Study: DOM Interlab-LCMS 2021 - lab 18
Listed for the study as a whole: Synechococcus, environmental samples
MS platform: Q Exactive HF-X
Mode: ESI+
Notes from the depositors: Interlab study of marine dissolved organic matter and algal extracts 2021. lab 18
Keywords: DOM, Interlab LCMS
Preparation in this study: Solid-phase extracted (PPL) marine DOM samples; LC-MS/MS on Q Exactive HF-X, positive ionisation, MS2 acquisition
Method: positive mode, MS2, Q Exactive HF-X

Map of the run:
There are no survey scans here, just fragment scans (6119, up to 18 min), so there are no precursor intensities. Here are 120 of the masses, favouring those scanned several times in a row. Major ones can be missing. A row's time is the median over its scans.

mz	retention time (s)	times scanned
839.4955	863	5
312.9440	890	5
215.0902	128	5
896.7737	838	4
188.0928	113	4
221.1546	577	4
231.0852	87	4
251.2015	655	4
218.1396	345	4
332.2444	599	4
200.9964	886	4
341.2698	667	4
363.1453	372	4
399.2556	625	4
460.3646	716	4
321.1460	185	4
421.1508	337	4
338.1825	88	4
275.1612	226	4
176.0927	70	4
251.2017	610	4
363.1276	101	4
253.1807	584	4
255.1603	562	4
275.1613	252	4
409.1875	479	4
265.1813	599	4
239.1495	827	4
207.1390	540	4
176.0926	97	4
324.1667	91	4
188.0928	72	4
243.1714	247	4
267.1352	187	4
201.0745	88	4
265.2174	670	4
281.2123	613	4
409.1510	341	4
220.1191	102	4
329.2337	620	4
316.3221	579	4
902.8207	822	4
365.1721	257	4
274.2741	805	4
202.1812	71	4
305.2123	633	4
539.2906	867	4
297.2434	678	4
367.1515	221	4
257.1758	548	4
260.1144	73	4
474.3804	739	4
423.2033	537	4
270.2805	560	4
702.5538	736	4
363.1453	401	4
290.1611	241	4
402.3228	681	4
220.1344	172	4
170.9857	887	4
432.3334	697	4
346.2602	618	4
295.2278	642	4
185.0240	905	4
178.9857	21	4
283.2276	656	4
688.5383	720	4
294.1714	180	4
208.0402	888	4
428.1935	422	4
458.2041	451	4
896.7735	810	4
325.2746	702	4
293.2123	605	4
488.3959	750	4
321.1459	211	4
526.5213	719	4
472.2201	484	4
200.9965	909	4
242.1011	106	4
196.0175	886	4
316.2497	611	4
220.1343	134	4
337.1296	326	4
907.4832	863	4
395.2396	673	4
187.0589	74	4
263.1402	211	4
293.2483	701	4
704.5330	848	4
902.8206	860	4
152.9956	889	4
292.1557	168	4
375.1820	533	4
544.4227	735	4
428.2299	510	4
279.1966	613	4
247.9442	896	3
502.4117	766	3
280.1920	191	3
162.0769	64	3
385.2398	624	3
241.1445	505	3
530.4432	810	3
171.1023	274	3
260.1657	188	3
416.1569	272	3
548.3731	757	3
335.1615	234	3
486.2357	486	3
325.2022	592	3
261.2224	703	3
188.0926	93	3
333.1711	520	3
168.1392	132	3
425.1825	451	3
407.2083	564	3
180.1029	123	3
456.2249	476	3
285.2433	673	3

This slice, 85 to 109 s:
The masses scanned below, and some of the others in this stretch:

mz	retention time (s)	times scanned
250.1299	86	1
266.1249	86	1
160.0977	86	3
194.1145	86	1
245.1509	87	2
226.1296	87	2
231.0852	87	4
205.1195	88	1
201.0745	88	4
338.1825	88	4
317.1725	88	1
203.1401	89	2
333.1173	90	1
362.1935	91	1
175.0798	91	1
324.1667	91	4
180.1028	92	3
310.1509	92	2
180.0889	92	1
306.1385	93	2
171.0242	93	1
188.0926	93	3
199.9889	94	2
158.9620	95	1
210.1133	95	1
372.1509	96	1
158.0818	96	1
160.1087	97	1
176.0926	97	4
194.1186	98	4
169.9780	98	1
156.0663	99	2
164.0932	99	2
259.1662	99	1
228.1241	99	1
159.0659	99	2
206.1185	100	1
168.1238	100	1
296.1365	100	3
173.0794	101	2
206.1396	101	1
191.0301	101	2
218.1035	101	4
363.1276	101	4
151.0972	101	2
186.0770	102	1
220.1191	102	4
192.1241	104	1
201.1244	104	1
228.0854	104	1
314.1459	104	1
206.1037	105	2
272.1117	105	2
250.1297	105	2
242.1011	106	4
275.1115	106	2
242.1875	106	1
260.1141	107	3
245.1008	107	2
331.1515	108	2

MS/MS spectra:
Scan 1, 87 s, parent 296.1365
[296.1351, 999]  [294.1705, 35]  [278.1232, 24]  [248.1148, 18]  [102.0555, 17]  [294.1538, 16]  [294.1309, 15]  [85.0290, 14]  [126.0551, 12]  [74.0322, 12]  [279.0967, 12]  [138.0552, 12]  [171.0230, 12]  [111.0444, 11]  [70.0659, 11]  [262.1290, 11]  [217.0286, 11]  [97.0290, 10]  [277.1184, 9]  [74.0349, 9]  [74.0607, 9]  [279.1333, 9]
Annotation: Tentative composition C12H18N5O4+. The call may need more than this one scan. Confidence 0.74.
Peaks:
- m/z 70.0659 C4H8N+
- m/z 74.0607 C3H8NO+
- m/z 85.0290 C4H5O2+
- m/z 97.0290 C5H5O2+
- m/z 102.0555 C4H8NO2+
- m/z 111.0444 C6H7O2+
- m/z 126.0551 C6H8NO2+
- m/z 138.0552 C7H8NO2+
- m/z 248.1148 C11H14N5O2+ (loss of CH4O2)
- m/z 277.1184 C12H15N5O3+•
- m/z 279.1333 C12H17N5O3+•
- m/z 296.1351 C12H18N5O4+ precursor
Ranked candidates for C12H17N5O4 [M+H]+:
- N6,N6-Dimethyladenosine, CN(C)c1ncnc2c1ncn2C1OC(CO)C(O)C1O 0.27
- none of these 0.73

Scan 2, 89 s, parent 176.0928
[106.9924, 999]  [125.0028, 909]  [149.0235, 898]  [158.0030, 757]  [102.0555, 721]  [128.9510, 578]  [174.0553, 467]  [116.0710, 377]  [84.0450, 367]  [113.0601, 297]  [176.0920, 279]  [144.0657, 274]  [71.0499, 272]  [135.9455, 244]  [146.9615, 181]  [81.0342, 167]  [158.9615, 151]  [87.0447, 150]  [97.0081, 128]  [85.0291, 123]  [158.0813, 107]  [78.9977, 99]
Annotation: Likely formula C7H13NO4 ([M+H]+, ion C7H14NO4+). Some main peaks are unassigned, so the spectrum may be mixed.

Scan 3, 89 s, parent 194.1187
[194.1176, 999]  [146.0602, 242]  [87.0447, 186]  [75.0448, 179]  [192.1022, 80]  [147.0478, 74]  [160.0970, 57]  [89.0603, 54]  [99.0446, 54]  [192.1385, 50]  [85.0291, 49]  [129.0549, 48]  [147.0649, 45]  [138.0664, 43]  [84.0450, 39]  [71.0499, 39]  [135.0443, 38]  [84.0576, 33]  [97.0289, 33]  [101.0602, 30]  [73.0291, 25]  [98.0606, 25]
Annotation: Likely formula C11H15NO2 ([M+H]+, ion C11H16NO2+). Confidence 0.86.
Peaks:
- m/z 71.0499 C4H7O+
- m/z 73.0291 C3H5O2+
- m/z 75.0448 C3H7O2+
- m/z 84.0450 C4H6NO+
- m/z 85.0291 C4H5O2+
- m/z 87.0447 C4H7O2+
- m/z 97.0289 C5H5O2+ (loss of C6H11N)
- m/z 98.0606 C5H8NO+ (loss of C6H8O)
- m/z 99.0446 C5H7O2+ (loss of C6H9N)
- m/z 101.0602 C5H9O2+ (loss of C6H7N)
- m/z 135.0443 C8H7O2+ (loss of C3H9N)
- m/z 146.0602 C9H8NO+
- m/z 194.1176 C11H16NO2+ precursor

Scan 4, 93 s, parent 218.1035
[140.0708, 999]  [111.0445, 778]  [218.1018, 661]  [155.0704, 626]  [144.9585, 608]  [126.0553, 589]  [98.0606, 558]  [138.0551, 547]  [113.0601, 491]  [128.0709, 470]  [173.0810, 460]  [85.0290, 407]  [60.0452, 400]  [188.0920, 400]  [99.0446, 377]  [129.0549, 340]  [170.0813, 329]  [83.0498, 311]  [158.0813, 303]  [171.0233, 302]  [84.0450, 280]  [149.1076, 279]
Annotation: Ion formula C9H16NO5+; adduct and structure open. Confidence 1.00.
Peaks:
- m/z 60.0452 C2H6NO+
- m/z 83.0498 C5H7O+
- m/z 84.0450 C4H6NO+
- m/z 85.0290 C4H5O2+
- m/z 98.0606 C5H8NO+
- m/z 99.0446 C5H7O2+
- m/z 111.0445 C6H7O2+
- m/z 113.0601 C6H9O2+
- m/z 126.0553 C6H8NO2+ (loss of C3H8O3)
- m/z 128.0709 C6H10NO2+ (loss of C3H6O3)
- m/z 129.0549 C6H9O3+ (loss of C3H7NO2)
- m/z 138.0551 C7H8NO2+
- m/z 140.0708 C7H10NO2+ (loss of C2H6O3)
- m/z 155.0704 C8H11O3+ (loss of CH5NO2)
- m/z 158.0813 C7H12NO3+ (loss of C2H4O2)
- m/z 170.0813 C8H12NO3+ (loss of CH4O2)
- m/z 173.0810 C8H13O4+ (loss of CH3NO)
- m/z 188.0920 C8H14NO4+ (loss of CH2O)
- m/z 218.1018 C9H16NO5+ precursor

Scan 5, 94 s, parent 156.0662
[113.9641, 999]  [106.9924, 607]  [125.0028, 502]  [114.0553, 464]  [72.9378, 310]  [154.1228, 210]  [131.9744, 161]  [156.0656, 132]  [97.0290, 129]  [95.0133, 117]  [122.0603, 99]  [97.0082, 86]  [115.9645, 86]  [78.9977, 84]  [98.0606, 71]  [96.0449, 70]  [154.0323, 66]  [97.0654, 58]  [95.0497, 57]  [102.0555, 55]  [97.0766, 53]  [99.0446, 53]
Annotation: Ion formula C7H10NO3+; adduct and structure open. This ion alone may not settle the call. Some main peaks are unassigned, so the spectrum may be mixed.

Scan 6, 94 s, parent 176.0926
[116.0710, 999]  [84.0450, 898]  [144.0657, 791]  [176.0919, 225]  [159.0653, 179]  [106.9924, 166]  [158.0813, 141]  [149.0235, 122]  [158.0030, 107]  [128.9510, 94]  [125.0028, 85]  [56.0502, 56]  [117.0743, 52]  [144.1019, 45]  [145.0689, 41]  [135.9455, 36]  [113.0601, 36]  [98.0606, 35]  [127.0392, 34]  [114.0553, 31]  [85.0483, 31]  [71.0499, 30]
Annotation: [M+H]+ of C7H13NO4; best candidate, uncertain: dimethyl 2-aminopentanedioate, COC(=O)CCC(N)C(=O)OC. Confidence 0.55. Likely class: Carboxylic acids and derivatives.
Peaks:
- m/z 56.0502 C3H6N+
- m/z 84.0450 C4H6NO+ (loss of C3H8O3)
- m/z 116.0710 C5H10NO2+ (loss of C2H4O2)
- m/z 144.0657 C6H10NO3+ (loss of CH4O)
- m/z 158.0813 C7H12NO3+ (loss of H2O)
- m/z 159.0653 C7H11O4+ (loss of NH3)
- m/z 176.0919 C7H14NO4+ precursor
Ranked candidates for C7H13NO4 [M+H]+:
- dimethyl 2-aminopentanedioate, COC(=O)CCC(N)C(=O)OC 0.55
- none of these 0.45

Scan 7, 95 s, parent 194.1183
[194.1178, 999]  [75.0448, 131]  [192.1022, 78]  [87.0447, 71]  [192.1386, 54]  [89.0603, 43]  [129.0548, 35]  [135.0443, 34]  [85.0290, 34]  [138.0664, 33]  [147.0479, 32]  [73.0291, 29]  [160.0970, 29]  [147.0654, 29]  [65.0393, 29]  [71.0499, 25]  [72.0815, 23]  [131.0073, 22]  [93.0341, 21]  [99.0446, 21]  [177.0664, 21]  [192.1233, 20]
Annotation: Likely formula C11H15NO2 ([M+H]+, ion C11H16NO2+). Confidence 0.84.
Peaks:
- m/z 65.0393 C5H5+
- m/z 71.0499 C4H7O+
- m/z 72.0815 C4H10N+
- m/z 73.0291 C3H5O2+
- m/z 75.0448 C3H7O2+
- m/z 85.0290 C4H5O2+
- m/z 87.0447 C4H7O2+
- m/z 93.0341 C6H5O+
- m/z 99.0446 C5H7O2+ (loss of C6H9N)
- m/z 135.0443 C8H7O2+ (loss of C3H9N)
- m/z 194.1178 C11H16NO2+ precursor

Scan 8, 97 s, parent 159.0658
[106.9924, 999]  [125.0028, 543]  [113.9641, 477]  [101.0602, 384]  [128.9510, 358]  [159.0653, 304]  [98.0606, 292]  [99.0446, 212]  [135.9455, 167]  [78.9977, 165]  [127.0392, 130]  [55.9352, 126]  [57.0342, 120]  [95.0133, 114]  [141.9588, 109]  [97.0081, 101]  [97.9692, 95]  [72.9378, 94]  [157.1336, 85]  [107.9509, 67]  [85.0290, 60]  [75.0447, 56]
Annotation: Tentative composition C7H11O4+. This ion alone may not settle the call. Some main peaks are unassigned, so the spectrum may be mixed.

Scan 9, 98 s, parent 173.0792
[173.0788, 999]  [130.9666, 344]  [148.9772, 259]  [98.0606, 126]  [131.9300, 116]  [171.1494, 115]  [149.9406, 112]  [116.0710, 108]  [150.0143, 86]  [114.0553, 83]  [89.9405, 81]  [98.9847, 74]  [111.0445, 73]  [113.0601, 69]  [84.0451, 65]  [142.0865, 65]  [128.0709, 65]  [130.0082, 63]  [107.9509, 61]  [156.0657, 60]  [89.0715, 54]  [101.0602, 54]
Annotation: Fragments with one fitting formula: 116.0710 C5H10NO2+, 114.0553 C5H8NO2+, 101.0602 C5H9O2+, 98.0606 C5H8NO+.

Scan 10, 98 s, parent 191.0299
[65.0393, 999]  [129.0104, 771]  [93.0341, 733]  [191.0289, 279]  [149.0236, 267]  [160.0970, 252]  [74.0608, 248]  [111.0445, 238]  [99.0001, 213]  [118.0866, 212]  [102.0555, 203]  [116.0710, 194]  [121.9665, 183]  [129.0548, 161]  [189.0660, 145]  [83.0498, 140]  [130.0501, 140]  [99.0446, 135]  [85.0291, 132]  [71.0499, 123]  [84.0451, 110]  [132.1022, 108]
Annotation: Fragments with one fitting formula: 111.0445 C6H7O2+, 65.0393 C5H5+.

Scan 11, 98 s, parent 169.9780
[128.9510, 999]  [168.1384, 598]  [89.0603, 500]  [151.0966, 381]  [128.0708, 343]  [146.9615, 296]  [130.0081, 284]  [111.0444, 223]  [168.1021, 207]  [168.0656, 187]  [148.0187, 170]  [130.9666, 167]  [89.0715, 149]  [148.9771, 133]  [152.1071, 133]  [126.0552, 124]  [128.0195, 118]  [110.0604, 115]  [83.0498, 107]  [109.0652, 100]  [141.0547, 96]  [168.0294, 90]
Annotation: Likely iron adduct ion: FeC4H6N2O2+. This scan alone may not settle the call. Confidence 0.95.

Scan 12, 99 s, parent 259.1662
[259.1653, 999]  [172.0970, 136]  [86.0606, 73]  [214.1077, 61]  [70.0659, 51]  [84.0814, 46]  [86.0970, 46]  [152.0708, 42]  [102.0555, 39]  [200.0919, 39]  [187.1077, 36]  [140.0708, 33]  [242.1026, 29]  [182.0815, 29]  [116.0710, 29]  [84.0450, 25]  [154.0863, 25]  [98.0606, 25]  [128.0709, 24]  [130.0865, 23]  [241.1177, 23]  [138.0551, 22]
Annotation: Tentative composition C12H23N2O4+. Confidence 0.82.
Peaks:
- m/z 70.0659 C4H8N+
- m/z 84.0450 C4H6NO+
- m/z 84.0814 C5H10N+
- m/z 86.0606 C4H8NO+
- m/z 86.0970 C5H12N+
- m/z 98.0606 C5H8NO+
- m/z 102.0555 C4H8NO2+
- m/z 116.0710 C5H10NO2+
- m/z 128.0709 C6H10NO2+
- m/z 130.0865 C6H12NO2+
- m/z 138.0551 C7H8NO2+
- m/z 140.0708 C7H10NO2+
- m/z 154.0863 C8H12NO2+
- m/z 172.0970 C8H14NO3+ (loss of C4H9NO)
- m/z 182.0815 C9H12NO3+
- m/z 187.1077 C8H15N2O3+ (loss of C4H8O)
- m/z 200.0919 C9H14NO4+ (loss of C3H9N)
- m/z 214.1077 C10H16NO4+ (loss of C2H7N)
- m/z 259.1653 C12H23N2O4+ precursor

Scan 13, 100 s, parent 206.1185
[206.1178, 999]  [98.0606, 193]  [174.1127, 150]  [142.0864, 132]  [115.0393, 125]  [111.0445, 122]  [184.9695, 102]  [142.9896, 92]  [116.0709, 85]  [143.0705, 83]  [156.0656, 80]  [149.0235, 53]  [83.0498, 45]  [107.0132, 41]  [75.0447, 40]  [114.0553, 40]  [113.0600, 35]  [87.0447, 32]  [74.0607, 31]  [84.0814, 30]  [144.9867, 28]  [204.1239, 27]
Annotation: Tentative composition C12H16NO2+. The call may need more than this one scan. Confidence 0.81.
Peaks:
- m/z 74.0607 C3H8NO+
- m/z 75.0447 C3H7O2+
- m/z 83.0498 C5H7O+
- m/z 84.0814 C5H10N+
- m/z 87.0447 C4H7O2+
- m/z 98.0606 C5H8NO+
- m/z 111.0445 C6H7O2+ (loss of C6H9N)
- m/z 113.0600 C6H9O2+ (loss of C6H7N)
- m/z 114.0553 C5H8NO2+ (loss of C7H8)
- m/z 116.0709 C5H10NO2+ (loss of C7H6)
- m/z 142.0864 C7H12NO2+ (loss of C5H4)
- m/z 206.1178 C12H16NO2+ precursor

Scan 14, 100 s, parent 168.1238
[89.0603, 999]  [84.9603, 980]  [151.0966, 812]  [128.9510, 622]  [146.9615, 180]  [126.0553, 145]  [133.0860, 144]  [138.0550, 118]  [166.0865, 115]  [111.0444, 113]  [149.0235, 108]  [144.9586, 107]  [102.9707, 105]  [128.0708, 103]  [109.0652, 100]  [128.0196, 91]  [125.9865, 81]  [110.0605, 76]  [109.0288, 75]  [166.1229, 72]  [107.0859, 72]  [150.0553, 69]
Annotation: Likely formula C6H14O4 ([M+NH4]+, ion C6H18NO4+).

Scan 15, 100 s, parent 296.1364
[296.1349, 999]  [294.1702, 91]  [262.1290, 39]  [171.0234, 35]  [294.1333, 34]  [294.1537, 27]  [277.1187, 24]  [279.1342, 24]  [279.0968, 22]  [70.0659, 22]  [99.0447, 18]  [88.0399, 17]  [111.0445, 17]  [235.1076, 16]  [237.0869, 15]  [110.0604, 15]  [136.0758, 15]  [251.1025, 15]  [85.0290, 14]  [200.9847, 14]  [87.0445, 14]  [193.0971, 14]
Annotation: Tentative composition C11H22NO8+. This ion alone may not settle the call.

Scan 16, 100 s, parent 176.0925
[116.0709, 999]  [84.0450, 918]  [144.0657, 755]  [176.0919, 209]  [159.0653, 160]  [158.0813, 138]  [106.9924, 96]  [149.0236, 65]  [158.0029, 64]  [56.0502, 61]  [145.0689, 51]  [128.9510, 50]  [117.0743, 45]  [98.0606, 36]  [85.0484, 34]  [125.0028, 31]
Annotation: [M+H]+ of C7H13NO4; best candidate, uncertain: dimethyl 2-aminopentanedioate, COC(=O)CCC(N)C(=O)OC. Confidence 0.56. Likely class: Carboxylic acids and derivatives.
Peaks:
- m/z 56.0502 C3H6N+
- m/z 84.0450 C4H6NO+ (loss of C3H8O3)
- m/z 116.0709 C5H10NO2+ (loss of C2H4O2)
- m/z 144.0657 C6H10NO3+ (loss of CH4O)
- m/z 158.0813 C7H12NO3+ (loss of H2O)
- m/z 159.0653 C7H11O4+ (loss of NH3)
- m/z 176.0919 C7H14NO4+ precursor
Ranked candidates for C7H13NO4 [M+H]+:
- dimethyl 2-aminopentanedioate, COC(=O)CCC(N)C(=O)OC 0.56
- none of these 0.44

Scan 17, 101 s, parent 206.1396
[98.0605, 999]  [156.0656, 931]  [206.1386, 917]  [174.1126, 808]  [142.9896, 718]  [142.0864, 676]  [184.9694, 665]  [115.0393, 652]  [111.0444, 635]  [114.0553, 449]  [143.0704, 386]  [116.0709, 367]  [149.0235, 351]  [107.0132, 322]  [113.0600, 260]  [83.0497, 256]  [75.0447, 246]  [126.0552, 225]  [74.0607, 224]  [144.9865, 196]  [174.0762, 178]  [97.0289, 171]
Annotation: Likely formula C9H19NO4 ([M+H]+, ion C9H20NO4+). Confidence 0.82.
Peaks:
- m/z 74.0607 C3H8NO+
- m/z 75.0447 C3H7O2+
- m/z 83.0497 C5H7O+
- m/z 97.0289 C5H5O2+
- m/z 98.0605 C5H8NO+
- m/z 111.0444 C6H7O2+
- m/z 113.0600 C6H9O2+
- m/z 116.0709 C5H10NO2+ (loss of C4H10O2)
- m/z 126.0552 C6H8NO2+
- m/z 142.0864 C7H12NO2+
- m/z 143.0704 C7H11O3+
- m/z 174.1126 C8H16NO3+ (loss of CH4O)
- m/z 206.1386 C9H20NO4+ precursor

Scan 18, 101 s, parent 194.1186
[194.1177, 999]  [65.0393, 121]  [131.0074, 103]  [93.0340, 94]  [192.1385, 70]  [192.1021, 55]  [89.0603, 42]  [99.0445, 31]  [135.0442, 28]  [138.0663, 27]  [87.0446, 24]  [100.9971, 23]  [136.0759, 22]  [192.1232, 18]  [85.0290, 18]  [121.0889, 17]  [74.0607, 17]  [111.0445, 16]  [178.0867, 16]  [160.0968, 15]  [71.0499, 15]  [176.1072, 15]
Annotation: Likely formula C11H15NO2 ([M+H]+, ion C11H16NO2+). Confidence 0.78.
Peaks:
- m/z 65.0393 C5H5+
- m/z 71.0499 C4H7O+
- m/z 74.0607 C3H8NO+
- m/z 85.0290 C4H5O2+
- m/z 87.0446 C4H7O2+
- m/z 93.0340 C6H5O+
- m/z 99.0445 C5H7O2+ (loss of C6H9N)
- m/z 111.0445 C6H7O2+ (loss of C5H9N)
- m/z 121.0889 C8H11N+•
- m/z 135.0442 C8H7O2+ (loss of C3H9N)
- m/z 136.0759 C8H10NO+ (loss of C3H6O)
- m/z 176.1072 C11H14NO+ (loss of H2O)
- m/z 178.0867 C10H12NO2+ (loss of CH4)
- m/z 194.1177 C11H16NO2+ precursor

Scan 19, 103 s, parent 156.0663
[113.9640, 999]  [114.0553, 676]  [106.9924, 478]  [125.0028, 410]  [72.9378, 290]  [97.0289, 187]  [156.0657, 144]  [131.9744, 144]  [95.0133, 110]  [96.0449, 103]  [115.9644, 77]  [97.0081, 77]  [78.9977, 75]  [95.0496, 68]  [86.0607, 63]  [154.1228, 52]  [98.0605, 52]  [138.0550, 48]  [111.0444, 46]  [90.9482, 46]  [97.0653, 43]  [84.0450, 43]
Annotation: Tentative composition C7H10NO3+. This ion alone may not settle the call. Some main peaks are unassigned, so the spectrum may be mixed.

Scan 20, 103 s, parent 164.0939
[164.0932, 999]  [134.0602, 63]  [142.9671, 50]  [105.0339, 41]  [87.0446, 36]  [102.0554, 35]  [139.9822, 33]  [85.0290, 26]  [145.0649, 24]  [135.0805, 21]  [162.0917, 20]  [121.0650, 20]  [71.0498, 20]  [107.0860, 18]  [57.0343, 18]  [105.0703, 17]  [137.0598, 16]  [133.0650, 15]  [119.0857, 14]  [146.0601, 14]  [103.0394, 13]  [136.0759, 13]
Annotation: Fragments with one fitting formula: 119.0857 C9H11+, 107.0860 C8H11+, 105.0703 C8H9+, 103.0394 C4H7O3+, 102.0554 C4H8NO2+, 87.0446 C4H7O2+, 71.0498 C4H7O+, 57.0343 C3H5O+.

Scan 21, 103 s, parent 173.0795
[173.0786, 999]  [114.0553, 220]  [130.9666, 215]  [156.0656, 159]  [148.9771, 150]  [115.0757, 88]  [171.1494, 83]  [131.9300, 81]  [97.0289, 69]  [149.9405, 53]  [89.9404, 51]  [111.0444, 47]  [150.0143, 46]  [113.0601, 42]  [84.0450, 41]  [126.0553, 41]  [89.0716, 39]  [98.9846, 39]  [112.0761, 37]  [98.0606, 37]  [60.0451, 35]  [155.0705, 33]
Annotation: Fragments with one fitting formula: 114.0553 C5H8NO2+, 113.0601 C6H9O2+, 112.0761 C6H10NO+, 111.0444 C6H7O2+, 98.0606 C5H8NO+, 97.0289 C5H5O2+.

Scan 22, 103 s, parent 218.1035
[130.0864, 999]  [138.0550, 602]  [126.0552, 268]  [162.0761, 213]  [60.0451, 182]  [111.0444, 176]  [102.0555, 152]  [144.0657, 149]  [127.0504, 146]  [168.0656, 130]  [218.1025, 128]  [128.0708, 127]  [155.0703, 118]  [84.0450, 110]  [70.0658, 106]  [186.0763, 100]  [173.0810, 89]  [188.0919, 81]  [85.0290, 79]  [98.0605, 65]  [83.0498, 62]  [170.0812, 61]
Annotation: Ion formula C9H16NO5+; adduct and structure open. May be an in-source fragment. Confidence 0.97.
Peaks:
- m/z 60.0451 C2H6NO+
- m/z 70.0658 C4H8N+
- m/z 83.0498 C5H7O+
- m/z 84.0450 C4H6NO+
- m/z 85.0290 C4H5O2+
- m/z 98.0605 C5H8NO+
- m/z 102.0555 C4H8NO2+
- m/z 111.0444 C6H7O2+
- m/z 126.0552 C6H8NO2+ (loss of C3H8O3)
- m/z 128.0708 C6H10NO2+ (loss of C3H6O3)
- m/z 130.0864 C6H12NO2+ (loss of C3H4O3)
- m/z 138.0550 C7H8NO2+
- m/z 144.0657 C6H10NO3+ (loss of C3H6O2)
- m/z 155.0703 C8H11O3+ (loss of CH5NO2)
- m/z 162.0761 C6H12NO4+ (loss of C3H4O)
- m/z 168.0656 C8H10NO3+
- m/z 170.0812 C8H12NO3+ (loss of CH4O2)
- m/z 173.0810 C8H13O4+ (loss of CH3NO)
- m/z 186.0763 C8H12NO4+ (loss of CH4O)
- m/z 188.0919 C8H14NO4+ (loss of CH2O)
- m/z 218.1025 C9H16NO5+ precursor

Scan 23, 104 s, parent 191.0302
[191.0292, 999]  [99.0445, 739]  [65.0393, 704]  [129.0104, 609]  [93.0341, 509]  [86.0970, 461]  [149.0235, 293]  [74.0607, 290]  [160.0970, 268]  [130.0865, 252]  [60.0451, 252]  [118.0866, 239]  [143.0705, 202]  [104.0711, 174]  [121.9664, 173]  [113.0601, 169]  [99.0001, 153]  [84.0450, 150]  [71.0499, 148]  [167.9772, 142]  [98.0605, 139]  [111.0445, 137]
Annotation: Fragments with one fitting formula: 111.0445 C6H7O2+, 99.0445 C5H7O2+, 93.0341 C6H5O+, 60.0451 C2H6NO+.

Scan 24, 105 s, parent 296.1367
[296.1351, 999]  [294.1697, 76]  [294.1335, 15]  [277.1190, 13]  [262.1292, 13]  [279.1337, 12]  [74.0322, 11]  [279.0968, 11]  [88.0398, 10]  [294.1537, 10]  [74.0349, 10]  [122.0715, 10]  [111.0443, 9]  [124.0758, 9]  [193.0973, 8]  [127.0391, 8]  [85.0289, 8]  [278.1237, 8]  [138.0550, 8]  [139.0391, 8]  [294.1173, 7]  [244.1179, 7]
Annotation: Tentative composition C11H22NO8+. This ion alone may not settle the call.

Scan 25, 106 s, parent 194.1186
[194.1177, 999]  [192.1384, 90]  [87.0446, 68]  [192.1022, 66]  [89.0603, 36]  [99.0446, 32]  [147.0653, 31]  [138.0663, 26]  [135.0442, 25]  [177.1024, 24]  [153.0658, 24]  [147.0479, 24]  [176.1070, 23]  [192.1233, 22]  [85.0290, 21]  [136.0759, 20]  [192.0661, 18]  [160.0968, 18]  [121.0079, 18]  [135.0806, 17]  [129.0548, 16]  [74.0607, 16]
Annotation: Likely formula C11H15NO2 ([M+H]+, ion C11H16NO2+).

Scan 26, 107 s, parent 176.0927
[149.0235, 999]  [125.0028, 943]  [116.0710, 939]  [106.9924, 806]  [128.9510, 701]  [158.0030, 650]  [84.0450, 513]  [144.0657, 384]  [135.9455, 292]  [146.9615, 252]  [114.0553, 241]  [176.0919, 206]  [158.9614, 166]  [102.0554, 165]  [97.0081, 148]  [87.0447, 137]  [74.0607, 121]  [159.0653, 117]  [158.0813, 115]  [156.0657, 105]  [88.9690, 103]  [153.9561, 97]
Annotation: Likely formula C7H13NO4 ([M+H]+, ion C7H14NO4+). Some main peaks are unassigned, so the spectrum may be mixed.

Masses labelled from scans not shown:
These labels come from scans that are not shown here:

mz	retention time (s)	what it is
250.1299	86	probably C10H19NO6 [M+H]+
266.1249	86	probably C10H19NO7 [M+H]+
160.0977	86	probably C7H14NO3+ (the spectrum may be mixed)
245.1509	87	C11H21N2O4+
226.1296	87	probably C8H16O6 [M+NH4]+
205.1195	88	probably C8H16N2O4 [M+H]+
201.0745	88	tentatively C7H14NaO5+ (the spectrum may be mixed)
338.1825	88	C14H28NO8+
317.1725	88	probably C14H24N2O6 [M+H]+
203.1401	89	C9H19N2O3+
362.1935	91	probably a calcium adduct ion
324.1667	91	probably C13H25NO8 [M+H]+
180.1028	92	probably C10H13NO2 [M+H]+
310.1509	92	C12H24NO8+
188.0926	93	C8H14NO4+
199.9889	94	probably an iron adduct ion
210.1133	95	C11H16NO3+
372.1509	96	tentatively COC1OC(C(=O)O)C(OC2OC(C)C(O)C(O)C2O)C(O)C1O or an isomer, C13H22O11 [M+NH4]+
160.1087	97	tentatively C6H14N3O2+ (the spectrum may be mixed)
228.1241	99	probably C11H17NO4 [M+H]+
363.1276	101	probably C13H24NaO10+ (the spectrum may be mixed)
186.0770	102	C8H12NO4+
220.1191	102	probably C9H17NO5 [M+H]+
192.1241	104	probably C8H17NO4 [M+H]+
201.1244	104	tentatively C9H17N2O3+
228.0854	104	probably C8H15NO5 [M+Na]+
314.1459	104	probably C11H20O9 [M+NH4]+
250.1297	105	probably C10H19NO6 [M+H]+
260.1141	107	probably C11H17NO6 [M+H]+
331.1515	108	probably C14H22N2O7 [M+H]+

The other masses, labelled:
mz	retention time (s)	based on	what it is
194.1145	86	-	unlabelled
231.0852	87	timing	probably [M+Na]+ of the molecule that gives 226.1296 (C8H16O6)
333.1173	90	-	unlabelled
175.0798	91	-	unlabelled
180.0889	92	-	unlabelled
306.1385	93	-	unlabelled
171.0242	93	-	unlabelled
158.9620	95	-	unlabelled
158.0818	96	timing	probably [M+H-H2O]+ of the molecule that gives 176.0926 (tentatively dimethyl 2-aminopentanedioate)
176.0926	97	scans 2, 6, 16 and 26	tentatively dimethyl 2-aminopentanedioate, C7H13NO4 [M+H]+
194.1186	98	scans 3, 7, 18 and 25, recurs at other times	probably C11H15NO2 [M+H]+ (perhaps background, or a peak's tail)
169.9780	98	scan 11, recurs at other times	probably an iron adduct ion (perhaps background, or a peak's tail)
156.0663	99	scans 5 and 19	probably C7H10NO3+ (the spectrum may be mixed)
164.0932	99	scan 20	unlabelled
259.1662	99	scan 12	tentatively C12H23N2O4+
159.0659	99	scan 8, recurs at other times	tentatively C7H11O4+ (the spectrum may be mixed) (perhaps background, or a peak's tail)
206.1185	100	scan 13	tentatively C12H16NO2+
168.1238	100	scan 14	probably C6H14O4 [M+NH4]+
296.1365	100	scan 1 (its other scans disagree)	tentatively C12H18N5O4+
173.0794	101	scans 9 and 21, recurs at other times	unlabelled (perhaps background, or a peak's tail)
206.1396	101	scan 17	probably C9H19NO4 [M+H]+
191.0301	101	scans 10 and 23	unlabelled
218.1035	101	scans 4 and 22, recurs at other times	C9H16NO5+ (perhaps background, or a peak's tail)
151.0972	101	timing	probably [M+H]+ of the molecule that gives 168.1238 (C6H14O4)
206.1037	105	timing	probably [M+H]+ of the molecule that gives 228.0854 (C8H15NO5)
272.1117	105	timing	probably [M+Na]+ of the molecule that gives 250.1297 (C10H19NO6)
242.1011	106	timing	probably [M+Na]+ of the molecule that gives 220.1191 (C9H17NO5)
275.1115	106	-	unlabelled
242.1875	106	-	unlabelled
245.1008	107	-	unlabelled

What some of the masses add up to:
- At 87 s, 2 masses probably come from one molecule, C8H16O6: 226.1296 [M+NH4]+ and 231.0852 [M+Na]+.
- At 97 s, 2 masses probably come from one molecule, tentatively dimethyl 2-aminopentanedioate (C7H13NO4): 176.0926 [M+H]+ and 158.0818 [M+H-H2O]+.
- At 100 s, 2 masses probably come from one molecule, C6H14O4: 168.1238 [M+NH4]+ and 151.0972 [M+H]+.
- At 102 s, 2 masses probably come from one molecule, C9H17NO5: 220.1191 [M+H]+ and 242.1011 [M+Na]+.
- At 104 s, 2 masses probably come from one molecule, C8H15NO5: 228.0854 [M+Na]+ and 206.1037 [M+H]+.
- At 105 s, 2 masses probably come from one molecule, C10H19NO6: 250.1297 [M+H]+ and 272.1117 [M+Na]+.